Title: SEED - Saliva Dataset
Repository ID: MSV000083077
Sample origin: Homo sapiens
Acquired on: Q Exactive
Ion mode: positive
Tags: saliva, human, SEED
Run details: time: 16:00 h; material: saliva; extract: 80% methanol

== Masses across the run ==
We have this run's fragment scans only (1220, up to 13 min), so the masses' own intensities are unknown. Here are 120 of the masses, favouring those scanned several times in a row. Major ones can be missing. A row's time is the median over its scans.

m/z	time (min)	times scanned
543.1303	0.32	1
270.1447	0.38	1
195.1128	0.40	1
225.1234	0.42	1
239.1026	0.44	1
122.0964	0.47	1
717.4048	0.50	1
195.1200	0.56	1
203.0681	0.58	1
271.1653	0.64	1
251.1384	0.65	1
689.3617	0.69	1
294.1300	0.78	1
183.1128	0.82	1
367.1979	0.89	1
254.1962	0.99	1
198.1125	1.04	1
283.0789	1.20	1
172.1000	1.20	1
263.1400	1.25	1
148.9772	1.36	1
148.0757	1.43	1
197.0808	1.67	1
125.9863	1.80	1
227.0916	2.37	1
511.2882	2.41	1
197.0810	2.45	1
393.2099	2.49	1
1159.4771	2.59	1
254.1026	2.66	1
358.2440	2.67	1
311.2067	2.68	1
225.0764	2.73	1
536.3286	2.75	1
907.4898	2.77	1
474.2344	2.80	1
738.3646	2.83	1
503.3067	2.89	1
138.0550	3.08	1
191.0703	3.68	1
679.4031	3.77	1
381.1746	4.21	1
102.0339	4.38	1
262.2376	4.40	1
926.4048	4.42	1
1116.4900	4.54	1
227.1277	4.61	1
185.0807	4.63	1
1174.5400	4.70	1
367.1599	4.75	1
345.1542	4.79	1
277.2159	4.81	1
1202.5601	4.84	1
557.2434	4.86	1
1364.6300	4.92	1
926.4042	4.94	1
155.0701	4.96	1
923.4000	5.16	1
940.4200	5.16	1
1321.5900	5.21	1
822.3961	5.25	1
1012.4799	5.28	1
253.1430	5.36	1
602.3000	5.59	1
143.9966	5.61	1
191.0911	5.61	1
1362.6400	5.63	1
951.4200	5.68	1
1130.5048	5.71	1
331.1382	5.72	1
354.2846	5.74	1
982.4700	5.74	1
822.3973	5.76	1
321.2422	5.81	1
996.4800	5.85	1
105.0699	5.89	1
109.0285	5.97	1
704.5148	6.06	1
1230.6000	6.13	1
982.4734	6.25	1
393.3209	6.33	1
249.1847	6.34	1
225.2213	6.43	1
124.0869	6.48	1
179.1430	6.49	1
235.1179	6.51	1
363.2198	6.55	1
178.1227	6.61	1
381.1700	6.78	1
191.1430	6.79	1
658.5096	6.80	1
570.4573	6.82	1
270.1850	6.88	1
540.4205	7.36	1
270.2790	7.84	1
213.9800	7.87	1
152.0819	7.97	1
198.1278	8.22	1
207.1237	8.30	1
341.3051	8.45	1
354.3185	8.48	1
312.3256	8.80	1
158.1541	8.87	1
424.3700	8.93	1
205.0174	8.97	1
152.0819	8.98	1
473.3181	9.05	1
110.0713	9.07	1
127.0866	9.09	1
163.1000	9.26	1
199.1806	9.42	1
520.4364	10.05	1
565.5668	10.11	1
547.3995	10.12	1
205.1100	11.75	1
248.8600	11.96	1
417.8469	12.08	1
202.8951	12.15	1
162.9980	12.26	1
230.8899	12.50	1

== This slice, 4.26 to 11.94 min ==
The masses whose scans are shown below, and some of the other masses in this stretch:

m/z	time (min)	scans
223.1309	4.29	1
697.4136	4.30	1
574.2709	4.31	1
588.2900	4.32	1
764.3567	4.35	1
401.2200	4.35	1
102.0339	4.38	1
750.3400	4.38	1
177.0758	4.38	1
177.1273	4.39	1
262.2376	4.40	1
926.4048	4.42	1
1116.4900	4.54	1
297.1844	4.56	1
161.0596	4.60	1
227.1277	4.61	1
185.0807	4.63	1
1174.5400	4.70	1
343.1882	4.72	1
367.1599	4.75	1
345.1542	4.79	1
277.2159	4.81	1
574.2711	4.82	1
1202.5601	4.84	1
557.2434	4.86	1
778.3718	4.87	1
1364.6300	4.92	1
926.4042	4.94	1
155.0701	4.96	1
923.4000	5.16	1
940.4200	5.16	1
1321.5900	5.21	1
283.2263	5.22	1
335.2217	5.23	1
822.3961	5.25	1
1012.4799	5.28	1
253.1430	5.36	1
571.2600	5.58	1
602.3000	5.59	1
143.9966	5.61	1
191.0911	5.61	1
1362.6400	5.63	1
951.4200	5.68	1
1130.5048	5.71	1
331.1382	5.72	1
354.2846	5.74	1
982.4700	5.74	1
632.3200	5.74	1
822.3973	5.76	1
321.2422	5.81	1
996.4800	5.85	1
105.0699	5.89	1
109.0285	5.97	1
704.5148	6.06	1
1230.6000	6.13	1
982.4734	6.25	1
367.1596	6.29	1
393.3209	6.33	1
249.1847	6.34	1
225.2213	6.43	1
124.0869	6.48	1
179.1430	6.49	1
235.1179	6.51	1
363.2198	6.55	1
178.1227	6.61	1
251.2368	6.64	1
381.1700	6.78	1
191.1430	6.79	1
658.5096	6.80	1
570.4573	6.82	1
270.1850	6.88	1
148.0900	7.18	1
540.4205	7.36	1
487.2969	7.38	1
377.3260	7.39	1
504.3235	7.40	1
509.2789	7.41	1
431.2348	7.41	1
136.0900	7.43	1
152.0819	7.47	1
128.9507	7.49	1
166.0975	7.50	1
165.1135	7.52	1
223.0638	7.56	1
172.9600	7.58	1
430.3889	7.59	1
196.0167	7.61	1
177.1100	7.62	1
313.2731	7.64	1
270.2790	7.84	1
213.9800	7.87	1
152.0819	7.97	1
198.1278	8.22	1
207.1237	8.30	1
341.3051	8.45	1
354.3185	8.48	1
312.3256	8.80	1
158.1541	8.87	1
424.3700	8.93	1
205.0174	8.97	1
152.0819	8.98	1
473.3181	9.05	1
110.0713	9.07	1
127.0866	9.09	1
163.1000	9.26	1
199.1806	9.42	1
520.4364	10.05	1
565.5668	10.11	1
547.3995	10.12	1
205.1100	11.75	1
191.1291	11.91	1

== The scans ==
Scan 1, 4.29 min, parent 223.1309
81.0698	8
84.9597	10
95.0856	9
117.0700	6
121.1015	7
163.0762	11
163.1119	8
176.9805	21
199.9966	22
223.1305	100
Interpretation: Likely inorganic or metal-containing ion. A better scan would help confirm this.

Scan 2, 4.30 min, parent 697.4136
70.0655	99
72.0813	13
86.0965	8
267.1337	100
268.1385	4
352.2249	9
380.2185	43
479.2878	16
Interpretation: By mass alone: 86.0965 C5H12N+, 72.0813 C4H10N+, 70.0655 C4H8N+. Possible markers: 70.0655 (proline immonium).

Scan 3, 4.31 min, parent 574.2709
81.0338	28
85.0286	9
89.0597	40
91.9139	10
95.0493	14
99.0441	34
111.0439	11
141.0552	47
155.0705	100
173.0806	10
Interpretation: C23H44NO15+; most likely C23H40O15 as [M+NH4]+. No structure assigned.
Annotated peaks: 81.0338: C5H5O+ | 85.0286: C4H5O2+ | 89.0597: C4H9O2+ | 95.0493: C6H7O+ | 99.0441: C5H7O2+ | 111.0439: C6H7O2+ | 141.0552: C7H9O3+ | 155.0705: C8H11O3+ | 173.0806: C8H13O4+

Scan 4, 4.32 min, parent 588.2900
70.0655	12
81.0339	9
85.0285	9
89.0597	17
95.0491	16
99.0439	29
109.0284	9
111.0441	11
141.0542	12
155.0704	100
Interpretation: Ion formula probably C24H46NO15+.
Annotated peaks: 81.0339: C5H5O+ | 85.0285: C4H5O2+ | 89.0597: C4H9O2+ | 95.0491: C6H7O+ | 99.0439: C5H7O2+ | 109.0284: C6H5O2+ | 111.0441: C6H7O2+ | 141.0542: C7H9O3+ | 155.0704: C8H11O3+

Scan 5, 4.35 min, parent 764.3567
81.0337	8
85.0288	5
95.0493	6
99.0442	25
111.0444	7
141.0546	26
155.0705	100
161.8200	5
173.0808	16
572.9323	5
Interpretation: C31H58NO20+; most likely C31H54O20 as [M+NH4]+. No structure assigned. A better scan would help confirm this.
Annotated peaks: 81.0337: C5H5O+ | 85.0288: C4H5O2+ | 95.0493: C6H7O+ | 99.0442: C5H7O2+ | 111.0444: C6H7O2+ | 141.0546: C7H9O3+ | 155.0705: C8H11O3+ | 173.0808: C8H13O4+

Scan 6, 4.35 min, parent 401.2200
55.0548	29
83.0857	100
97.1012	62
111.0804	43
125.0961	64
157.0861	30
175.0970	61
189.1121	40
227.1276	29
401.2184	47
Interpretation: By mass alone: 157.0861 C8H13O3+, 125.0961 C8H13O+, 111.0804 C7H11O+, 97.1012 C7H13+, 83.0857 C6H11+, 55.0548 C4H7+.

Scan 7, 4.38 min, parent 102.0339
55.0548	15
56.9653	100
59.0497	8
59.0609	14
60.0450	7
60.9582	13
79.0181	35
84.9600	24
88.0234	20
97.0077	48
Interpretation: No confident match or formula.

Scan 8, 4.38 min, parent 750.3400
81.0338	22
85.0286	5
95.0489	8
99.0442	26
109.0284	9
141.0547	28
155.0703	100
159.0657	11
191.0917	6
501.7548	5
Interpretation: Formula candidates: C30H56NO20+, score 0.69. If C30H56NO20+: peaks explained: 191.0917 C8H15O5+, 159.0657 C7H11O4+, 155.0703 C8H11O3+, 141.0547 C7H9O3+, 109.0284 C6H5O2+, 99.0442 C5H7O2+, 95.0489 C6H7O+, 85.0286 C4H5O2+, 81.0338 C5H5O+.

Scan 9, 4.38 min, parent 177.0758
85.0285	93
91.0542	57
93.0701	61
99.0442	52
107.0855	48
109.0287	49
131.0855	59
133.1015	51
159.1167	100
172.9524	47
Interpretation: Ion formula probably C7H13O5+.

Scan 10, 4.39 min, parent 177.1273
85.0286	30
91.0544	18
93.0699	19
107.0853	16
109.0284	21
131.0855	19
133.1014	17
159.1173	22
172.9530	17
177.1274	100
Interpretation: The ion is C12H17O+.
Annotated peaks: 91.0544: C7H7+ (loss of C5H10O) | 93.0699: C7H9+ (loss of C5H8O) | 107.0853: C8H11+ (loss of C4H6O) | 131.0855: C10H11+ (loss of C2H6O) | 133.1014: C10H13+ (loss of C2H4O) | 159.1173: C12H15+ (loss of H2O) | 177.1274: precursor

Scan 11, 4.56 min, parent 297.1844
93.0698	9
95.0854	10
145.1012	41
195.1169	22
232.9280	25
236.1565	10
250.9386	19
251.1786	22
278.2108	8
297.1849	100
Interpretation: Neutral losses: CH2O2 to 251.1786. By mass alone: 145.1012 C11H13+, 95.0854 C7H11+, 93.0698 C7H9+.

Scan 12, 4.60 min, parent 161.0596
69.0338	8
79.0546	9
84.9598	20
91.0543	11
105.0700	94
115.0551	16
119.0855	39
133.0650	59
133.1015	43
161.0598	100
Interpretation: The ion is C10H9O2+.
Candidates, with the chance of each: 2-Methoxycinnamic acid, COc1ccccc1C=CC(=O)O as [M+H-H2O]+: 0.35 | 6-Methylcoumarin, Cc1ccc2oc(=O)ccc2c1 as [M+H]+: 0.03 | none of these: 0.62
Annotated peaks: 69.0338: C4H5O+ (loss of C6H4O) | 79.0546: C6H7+ (loss of C4H2O2) | 91.0543: C7H7+ (loss of C3H2O2) | 105.0700: C8H9+ (loss of C2O2) | 115.0551: C9H7+ (loss of CH2O2) | 133.0650: C9H9O+ (loss of CO) | 161.0598: precursor

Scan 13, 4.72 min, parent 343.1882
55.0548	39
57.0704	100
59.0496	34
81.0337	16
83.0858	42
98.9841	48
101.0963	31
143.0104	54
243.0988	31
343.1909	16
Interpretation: C14H32O7P+; most likely C14H31O7P as [M+H]+. No structure assigned.
Annotated peaks: 55.0548: C4H7+ | 57.0704: C4H9+ | 59.0496: C3H7O+ | 81.0337: C5H5O+ | 83.0858: C6H11+ | 98.9841: H4O4P+ | 101.0963: C6H13O+ | 143.0104: C2H8O5P+ | 243.0988: C8H20O6P+ (loss of C6H12O) | 343.1909: precursor

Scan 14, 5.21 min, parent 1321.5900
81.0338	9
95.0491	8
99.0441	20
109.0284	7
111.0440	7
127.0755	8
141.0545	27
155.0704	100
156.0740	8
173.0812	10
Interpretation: By mass alone: 155.0704 C8H11O3+, 141.0545 C7H9O3+, 127.0755 C7H11O2+, 111.0440 C6H7O2+, 109.0284 C6H5O2+, 99.0441 C5H7O2+, 95.0491 C6H7O+, 81.0338 C5H5O+.

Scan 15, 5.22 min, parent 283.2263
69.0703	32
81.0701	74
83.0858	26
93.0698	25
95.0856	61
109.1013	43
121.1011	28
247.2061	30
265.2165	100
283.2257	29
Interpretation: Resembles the [M+H-H2O]+ spectrum of FA 16:1 (m/z 237.2213); the precursor differs by +CH2O2. That gives C17H31O3+. The link is tentative.
Annotated peaks: 69.0703: C5H9+ | 81.0701: C6H9+ | 83.0858: C6H11+ | 93.0698: C7H9+ (loss of C10H22O3) | 95.0856: C7H11+ (loss of C10H20O3) | 109.1013: C8H13+ (loss of C9H18O3) | 121.1011: C9H13+ (loss of C8H18O3) | 265.2165: C17H29O2+ (loss of H2O) | 283.2257: precursor

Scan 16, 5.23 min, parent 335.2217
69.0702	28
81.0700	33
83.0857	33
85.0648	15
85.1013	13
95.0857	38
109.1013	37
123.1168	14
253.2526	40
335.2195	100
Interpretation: By mass alone: 123.1168 C9H15+, 109.1013 C8H13+, 95.0857 C7H11+, 85.1013 C6H13+, 85.0648 C5H9O+, 83.0857 C6H11+, 81.0700 C6H9+, 69.0702 C5H9+.

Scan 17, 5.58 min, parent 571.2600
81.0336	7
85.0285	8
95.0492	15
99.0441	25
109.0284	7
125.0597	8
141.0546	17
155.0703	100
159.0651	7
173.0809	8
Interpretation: Ion formula probably C24H43O15+.
Annotated peaks: 81.0336: C5H5O+ | 85.0285: C4H5O2+ | 95.0492: C6H7O+ | 99.0441: C5H7O2+ | 109.0284: C6H5O2+ | 125.0597: C7H9O2+ | 141.0546: C7H9O3+ | 155.0703: C8H11O3+ | 159.0651: C7H11O4+ | 173.0809: C8H13O4+

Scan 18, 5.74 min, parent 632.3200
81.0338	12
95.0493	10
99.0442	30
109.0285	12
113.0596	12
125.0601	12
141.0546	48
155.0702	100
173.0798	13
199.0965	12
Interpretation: By mass alone: 155.0702 C8H11O3+, 141.0546 C7H9O3+, 125.0601 C7H9O2+, 113.0596 C6H9O2+, 109.0285 C6H5O2+, 99.0442 C5H7O2+, 95.0493 C6H7O+, 81.0338 C5H5O+.

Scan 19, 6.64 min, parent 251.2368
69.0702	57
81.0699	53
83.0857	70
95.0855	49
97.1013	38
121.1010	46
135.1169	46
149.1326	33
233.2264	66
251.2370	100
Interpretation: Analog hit: FA 18:1 | [M+H-H2O]+ | delta -14.0157 | -CH2. That gives C17H31O+. The link is tentative.
Annotated peaks: 69.0702: C5H9+ (loss of C12H22O) | 81.0699: C6H9+ (loss of C11H22O) | 83.0857: C6H11+ (loss of C11H20O) | 95.0855: C7H11+ (loss of C10H20O) | 97.1013: C7H13+ (loss of C10H18O) | 121.1010: C9H13+ (loss of C8H18O) | 135.1169: C10H15+ (loss of C7H16O) | 149.1326: C11H17+ (loss of C6H14O) | 233.2264: C17H29+ (loss of H2O) | 251.2370: precursor

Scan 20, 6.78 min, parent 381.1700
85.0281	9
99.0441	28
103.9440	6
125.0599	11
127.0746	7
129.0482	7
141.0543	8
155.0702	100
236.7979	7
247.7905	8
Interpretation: Formula candidates: C23H25O5+, score 0.87. If right, neutral C23H24O5, [M+H]+. If C23H25O5+: fragment formulas: 155.0702 C8H11O3+, 141.0543 C7H9O3+, 127.0746 C7H11O2+, 125.0599 C7H9O2+, 99.0441 C5H7O2+, 85.0281 C4H5O2+.

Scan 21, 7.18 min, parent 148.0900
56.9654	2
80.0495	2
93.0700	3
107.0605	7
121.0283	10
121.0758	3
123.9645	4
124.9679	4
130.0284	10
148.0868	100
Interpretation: By mass alone: 93.0700 C7H9+.

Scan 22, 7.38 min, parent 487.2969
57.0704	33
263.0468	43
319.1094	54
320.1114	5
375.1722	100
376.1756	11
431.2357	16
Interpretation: Tentatively CC(C)(C)c1cc2c(c(C(C)(C)C)c1)OP(=O)(O)Oc1c(cc(C(C)(C)C)cc1C(C)(C)C)C2 (C29H43O4P, [M+H]+).
Candidates for C29H43O4P [M+H]+, with the chance of each: CC(C)(C)c1cc2c(c(C(C)(C)C)c1)OP(=O)(O)Oc1c(cc(C(C)(C)C)cc1C(C)(C)C)C2: 0.53 | CC(C)(C)c1ccc2c(C(C)(C)C)c1Cc1c(C(C)(C)C)ccc(c1C(C)(C)C)OP(=O)(O)O2: 0.04 | COP1(=O)Oc2c(cc(C(C)(C)C)cc2C(C)(C)C)-c2cc(C(C)(C)C)cc(C(C)(C)C)c2O1: 0.04 | CC(C)(C)c1cc2c(c(C(C)(C)C)c1)Cc1c(cc(C(C)(C)C)cc1C(C)(C)C)OP(=O)(O)O2: 0.04 | none of these: 0.35
Annotated peaks: 57.0704: C4H9+ | 263.0468: C13H12O4P+ | 319.1094: C17H20O4P+ (loss of C12H24) | 375.1722: C21H28O4P+ (loss of C8H16) | 431.2357: C25H36O4P+ (loss of C4H8)

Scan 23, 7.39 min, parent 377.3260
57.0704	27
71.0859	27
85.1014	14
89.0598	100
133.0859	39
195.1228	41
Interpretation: [M+H]+ of C21H44O5; a weak lead is 2-[2-[2-(2-tridecoxyethoxy)ethoxy]ethoxy]ethanol, CCCCCCCCCCCCCOCCOCCOCCOCCO or something close to it. Class: Organooxygen compounds.
Annotated peaks: 57.0704: C4H9+ | 71.0859: C5H11+ | 85.1014: C6H13+ | 195.1228: C8H19O5+ (loss of C13H26)

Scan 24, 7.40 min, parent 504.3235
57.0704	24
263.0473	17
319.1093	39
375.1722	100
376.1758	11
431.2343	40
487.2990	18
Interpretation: Elutes with scan 22, and the two masses fit one molecule, C29H43O4P, as [M+H]+ there and [M+NH4]+ here. Tentatively CC(C)(C)c1cc2c(c(C(C)(C)C)c1)OP(=O)(O)Oc1c(cc(C(C)(C)C)cc1C(C)(C)C)C2 (C29H43O4P, [M+NH4]+).
Candidates for C29H43O4P [M+NH4]+, with the chance of each: CC(C)(C)c1cc2c(c(C(C)(C)C)c1)OP(=O)(O)Oc1c(cc(C(C)(C)C)cc1C(C)(C)C)C2: 0.62 | none of these: 0.38
Annotated peaks: 57.0704: C4H9+ | 263.0473: C13H12O4P+ | 319.1093: C17H20O4P+ (loss of C12H27N) | 375.1722: C21H28O4P+ (loss of C8H19N) | 431.2343: C25H36O4P+ (loss of C4H11N) | 487.2990: C29H44O4P+ (loss of NH3)

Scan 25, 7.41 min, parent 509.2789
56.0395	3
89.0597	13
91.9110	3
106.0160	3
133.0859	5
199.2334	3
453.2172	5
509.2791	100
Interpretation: Appears at about the same time as scan 22, and the two masses fit one molecule, C29H43O4P, as [M+H]+ there and [M+Na]+ here. That would make the ion C29H43NaO4P+.

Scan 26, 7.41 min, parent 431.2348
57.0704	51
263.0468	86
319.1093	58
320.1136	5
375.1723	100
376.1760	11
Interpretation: C25H36O4P+; most likely C25H35O4P as [M+H]+. No structure assigned.
Annotated peaks: 57.0704: C4H9+ | 263.0468: C13H12O4P+ (loss of C12H24) | 319.1093: C17H20O4P+ (loss of C8H16) | 375.1723: C21H28O4P+ (loss of C4H8)

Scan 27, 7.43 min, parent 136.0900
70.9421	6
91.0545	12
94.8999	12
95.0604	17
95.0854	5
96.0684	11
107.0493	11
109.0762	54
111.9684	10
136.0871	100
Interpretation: By mass alone: 107.0493 C7H7O+, 95.0854 C7H11+, 91.0545 C7H7+. Possible markers: 91.0545 (benzyl or tropylium).

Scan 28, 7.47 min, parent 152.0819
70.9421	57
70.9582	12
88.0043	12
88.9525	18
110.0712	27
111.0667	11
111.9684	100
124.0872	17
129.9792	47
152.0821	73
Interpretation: Ion formula probably C7H10N3O+. A better scan would help confirm this. Much of the strong signal is not assigned to this ion.

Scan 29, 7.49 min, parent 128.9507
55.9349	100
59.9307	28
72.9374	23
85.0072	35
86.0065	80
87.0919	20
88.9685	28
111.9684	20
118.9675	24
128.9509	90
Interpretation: Likely inorganic or metal-containing ion. A better scan would help confirm this.

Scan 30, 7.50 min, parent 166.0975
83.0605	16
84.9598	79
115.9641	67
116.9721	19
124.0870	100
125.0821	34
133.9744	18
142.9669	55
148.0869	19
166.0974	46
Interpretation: Ion formula probably C8H12N3O+. Much of the strong signal is not assigned to this ion.

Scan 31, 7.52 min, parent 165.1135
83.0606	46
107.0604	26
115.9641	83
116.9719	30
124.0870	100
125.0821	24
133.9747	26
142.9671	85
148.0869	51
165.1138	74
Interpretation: Ion formula probably C8H13N4+.

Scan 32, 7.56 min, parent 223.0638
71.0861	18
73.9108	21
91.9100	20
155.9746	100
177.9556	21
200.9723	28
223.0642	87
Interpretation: Likely metal adduct ion.

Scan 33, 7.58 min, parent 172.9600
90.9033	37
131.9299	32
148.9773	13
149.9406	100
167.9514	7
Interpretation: Likely inorganic or metal-containing ion.

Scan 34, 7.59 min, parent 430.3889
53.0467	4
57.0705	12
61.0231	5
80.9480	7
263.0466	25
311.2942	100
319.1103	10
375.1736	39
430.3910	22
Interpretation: Ion formula probably C25H52NO4+. A better scan would help confirm this.
Annotated peaks: 57.0705: C4H9+ | 311.2942: C20H39O2+ (loss of C5H13NO2) | 430.3910: precursor

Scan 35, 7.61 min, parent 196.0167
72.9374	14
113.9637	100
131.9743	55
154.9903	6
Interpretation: Likely inorganic or metal-containing ion.

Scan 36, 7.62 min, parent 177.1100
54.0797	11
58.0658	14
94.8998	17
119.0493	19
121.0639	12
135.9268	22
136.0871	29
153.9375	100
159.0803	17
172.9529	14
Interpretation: By mass alone: 58.0658 C3H8N+.

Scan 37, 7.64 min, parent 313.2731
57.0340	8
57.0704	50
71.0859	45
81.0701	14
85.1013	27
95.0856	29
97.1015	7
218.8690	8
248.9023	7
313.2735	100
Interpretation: Likely the lipid MG 16:0 (C19H38O4, [M+H-H2O]+).
Annotated peaks: 57.0340: C3H5O+ | 57.0704: C4H9+ | 71.0859: C5H11+ | 81.0701: C6H9+ | 85.1013: C6H13+ | 95.0856: C7H11+ | 97.1015: C7H13+ | 313.2735: precursor

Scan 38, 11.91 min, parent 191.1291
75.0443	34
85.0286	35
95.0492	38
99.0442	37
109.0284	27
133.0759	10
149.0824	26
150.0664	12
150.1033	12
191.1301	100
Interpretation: The ion is C10H15N4+. A better scan would help confirm this.

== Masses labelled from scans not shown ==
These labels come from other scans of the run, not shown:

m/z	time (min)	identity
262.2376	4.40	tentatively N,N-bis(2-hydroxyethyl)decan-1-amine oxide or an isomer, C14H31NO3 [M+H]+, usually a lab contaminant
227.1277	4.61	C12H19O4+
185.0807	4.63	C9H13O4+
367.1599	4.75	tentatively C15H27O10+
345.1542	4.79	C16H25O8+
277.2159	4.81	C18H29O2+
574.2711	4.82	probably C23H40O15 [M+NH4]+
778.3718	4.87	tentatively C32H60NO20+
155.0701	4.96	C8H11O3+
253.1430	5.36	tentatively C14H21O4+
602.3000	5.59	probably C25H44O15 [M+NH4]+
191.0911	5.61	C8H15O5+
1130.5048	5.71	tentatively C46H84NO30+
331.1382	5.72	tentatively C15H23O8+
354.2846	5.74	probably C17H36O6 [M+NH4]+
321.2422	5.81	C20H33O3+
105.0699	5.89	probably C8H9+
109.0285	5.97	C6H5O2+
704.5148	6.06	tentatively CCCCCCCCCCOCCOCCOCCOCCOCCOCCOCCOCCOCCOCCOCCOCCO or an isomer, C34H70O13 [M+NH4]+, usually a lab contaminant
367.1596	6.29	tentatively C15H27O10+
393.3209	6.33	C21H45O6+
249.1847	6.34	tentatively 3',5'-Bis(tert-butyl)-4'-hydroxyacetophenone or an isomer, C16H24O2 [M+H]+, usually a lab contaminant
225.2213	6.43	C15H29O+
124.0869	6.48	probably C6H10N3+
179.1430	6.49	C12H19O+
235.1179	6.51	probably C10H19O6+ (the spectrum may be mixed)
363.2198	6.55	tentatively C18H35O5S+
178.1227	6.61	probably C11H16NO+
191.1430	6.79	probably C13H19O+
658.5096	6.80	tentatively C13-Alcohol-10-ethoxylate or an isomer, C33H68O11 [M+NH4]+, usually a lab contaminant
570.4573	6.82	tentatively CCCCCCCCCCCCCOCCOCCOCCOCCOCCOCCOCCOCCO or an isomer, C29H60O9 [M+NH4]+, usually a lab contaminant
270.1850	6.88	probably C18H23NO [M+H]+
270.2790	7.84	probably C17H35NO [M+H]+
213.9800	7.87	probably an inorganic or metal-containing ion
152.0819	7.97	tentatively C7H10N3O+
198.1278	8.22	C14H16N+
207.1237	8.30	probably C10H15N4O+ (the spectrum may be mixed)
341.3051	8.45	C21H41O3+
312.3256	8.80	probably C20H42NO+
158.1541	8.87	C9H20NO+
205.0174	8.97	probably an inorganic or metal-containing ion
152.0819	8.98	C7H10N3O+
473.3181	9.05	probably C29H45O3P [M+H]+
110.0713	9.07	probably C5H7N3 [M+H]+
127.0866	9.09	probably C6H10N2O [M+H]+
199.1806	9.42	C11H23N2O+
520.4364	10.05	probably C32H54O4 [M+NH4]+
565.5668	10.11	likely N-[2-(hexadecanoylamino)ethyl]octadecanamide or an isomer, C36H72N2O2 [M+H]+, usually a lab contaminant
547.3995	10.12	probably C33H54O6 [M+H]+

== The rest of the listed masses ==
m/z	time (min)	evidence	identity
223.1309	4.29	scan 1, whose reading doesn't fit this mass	unassigned
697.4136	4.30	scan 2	unassigned
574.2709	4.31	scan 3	probably C23H40O15 [M+NH4]+
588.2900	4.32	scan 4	tentatively C24H46NO15+
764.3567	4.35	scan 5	probably C31H54O20 [M+NH4]+
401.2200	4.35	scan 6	unassigned
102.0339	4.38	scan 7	unassigned
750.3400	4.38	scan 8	unassigned
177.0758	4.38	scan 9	tentatively C7H13O5+
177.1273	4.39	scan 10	C12H17O+
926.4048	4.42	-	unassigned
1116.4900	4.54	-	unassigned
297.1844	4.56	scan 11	unassigned
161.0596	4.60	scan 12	C10H9O2+
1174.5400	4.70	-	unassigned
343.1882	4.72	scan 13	probably C14H31O7P [M+H]+
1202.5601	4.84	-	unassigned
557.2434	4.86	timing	probably [M+H]+ of the molecule that gives 574.2711 (C23H40O15)
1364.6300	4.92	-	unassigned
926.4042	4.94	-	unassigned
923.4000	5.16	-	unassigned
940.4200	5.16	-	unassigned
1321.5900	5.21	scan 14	unassigned
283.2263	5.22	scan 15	C17H31O3+
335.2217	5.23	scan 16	unassigned
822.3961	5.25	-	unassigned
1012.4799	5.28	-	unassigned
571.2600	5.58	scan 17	tentatively C24H43O15+
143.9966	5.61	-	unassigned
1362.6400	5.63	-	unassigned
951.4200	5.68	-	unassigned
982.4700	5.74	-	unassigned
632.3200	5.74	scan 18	unassigned
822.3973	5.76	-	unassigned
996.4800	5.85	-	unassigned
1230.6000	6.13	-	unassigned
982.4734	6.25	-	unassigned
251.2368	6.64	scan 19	C17H31O+
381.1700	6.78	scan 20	unassigned
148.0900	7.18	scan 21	unassigned
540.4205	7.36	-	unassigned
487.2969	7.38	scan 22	tentatively CC(C)(C)c1cc2c(c(C(C)(C)C)c1)OP(=O)(O)Oc1c(cc(C(C)(C)C)cc1C(C)(C)C)C2, C29H43O4P [M+H]+, usually a lab contaminant
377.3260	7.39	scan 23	tentatively 2-[2-[2-(2-tridecoxyethoxy)ethoxy]ethoxy]ethanol or an isomer, C21H44O5 [M+H]+, usually a lab contaminant
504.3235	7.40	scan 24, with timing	probably [M+NH4]+ of the molecule that gives 487.2969 (C29H43O4P), usually a lab contaminant
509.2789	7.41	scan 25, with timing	probably [M+Na]+ of the molecule that gives 487.2969 (C29H43O4P), usually a lab contaminant
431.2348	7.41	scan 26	probably C25H35O4P [M+H]+
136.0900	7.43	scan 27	unassigned
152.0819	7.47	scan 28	tentatively C7H10N3O+ (the spectrum may be mixed)
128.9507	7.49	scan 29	probably an inorganic or metal-containing ion
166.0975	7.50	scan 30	tentatively C8H12N3O+ (the spectrum may be mixed)
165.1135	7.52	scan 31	tentatively C8H13N4+
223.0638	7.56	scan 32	probably a metal adduct ion
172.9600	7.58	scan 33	probably an inorganic or metal-containing ion
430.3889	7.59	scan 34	tentatively C25H52NO4+
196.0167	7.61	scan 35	probably an inorganic or metal-containing ion
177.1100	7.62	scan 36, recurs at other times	unassigned (perhaps background, or a peak's tail)
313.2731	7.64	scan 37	likely MG 16:0, C19H38O4 [M+H-H2O]+
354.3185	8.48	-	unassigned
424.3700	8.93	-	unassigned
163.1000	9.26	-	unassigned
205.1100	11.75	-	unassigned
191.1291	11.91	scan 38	probably C10H15N4+

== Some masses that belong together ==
- At 4.82 min, 2 masses probably come from one molecule, C23H40O15: 574.2711 [M+NH4]+ and 557.2434 [M+H]+.
- At 7.38 min, 3 masses probably come from one molecule, tentatively CC(C)(C)c1cc2c(c(C(C)(C)C)c1)OP(=O)(O)Oc1c(cc(C(C)(C)C)cc1C(C)(C)C)C2 (C29H43O4P), usually a lab contaminant: 487.2969 [M+H]+, 509.2789 [M+Na]+ and 504.3235 [M+NH4]+.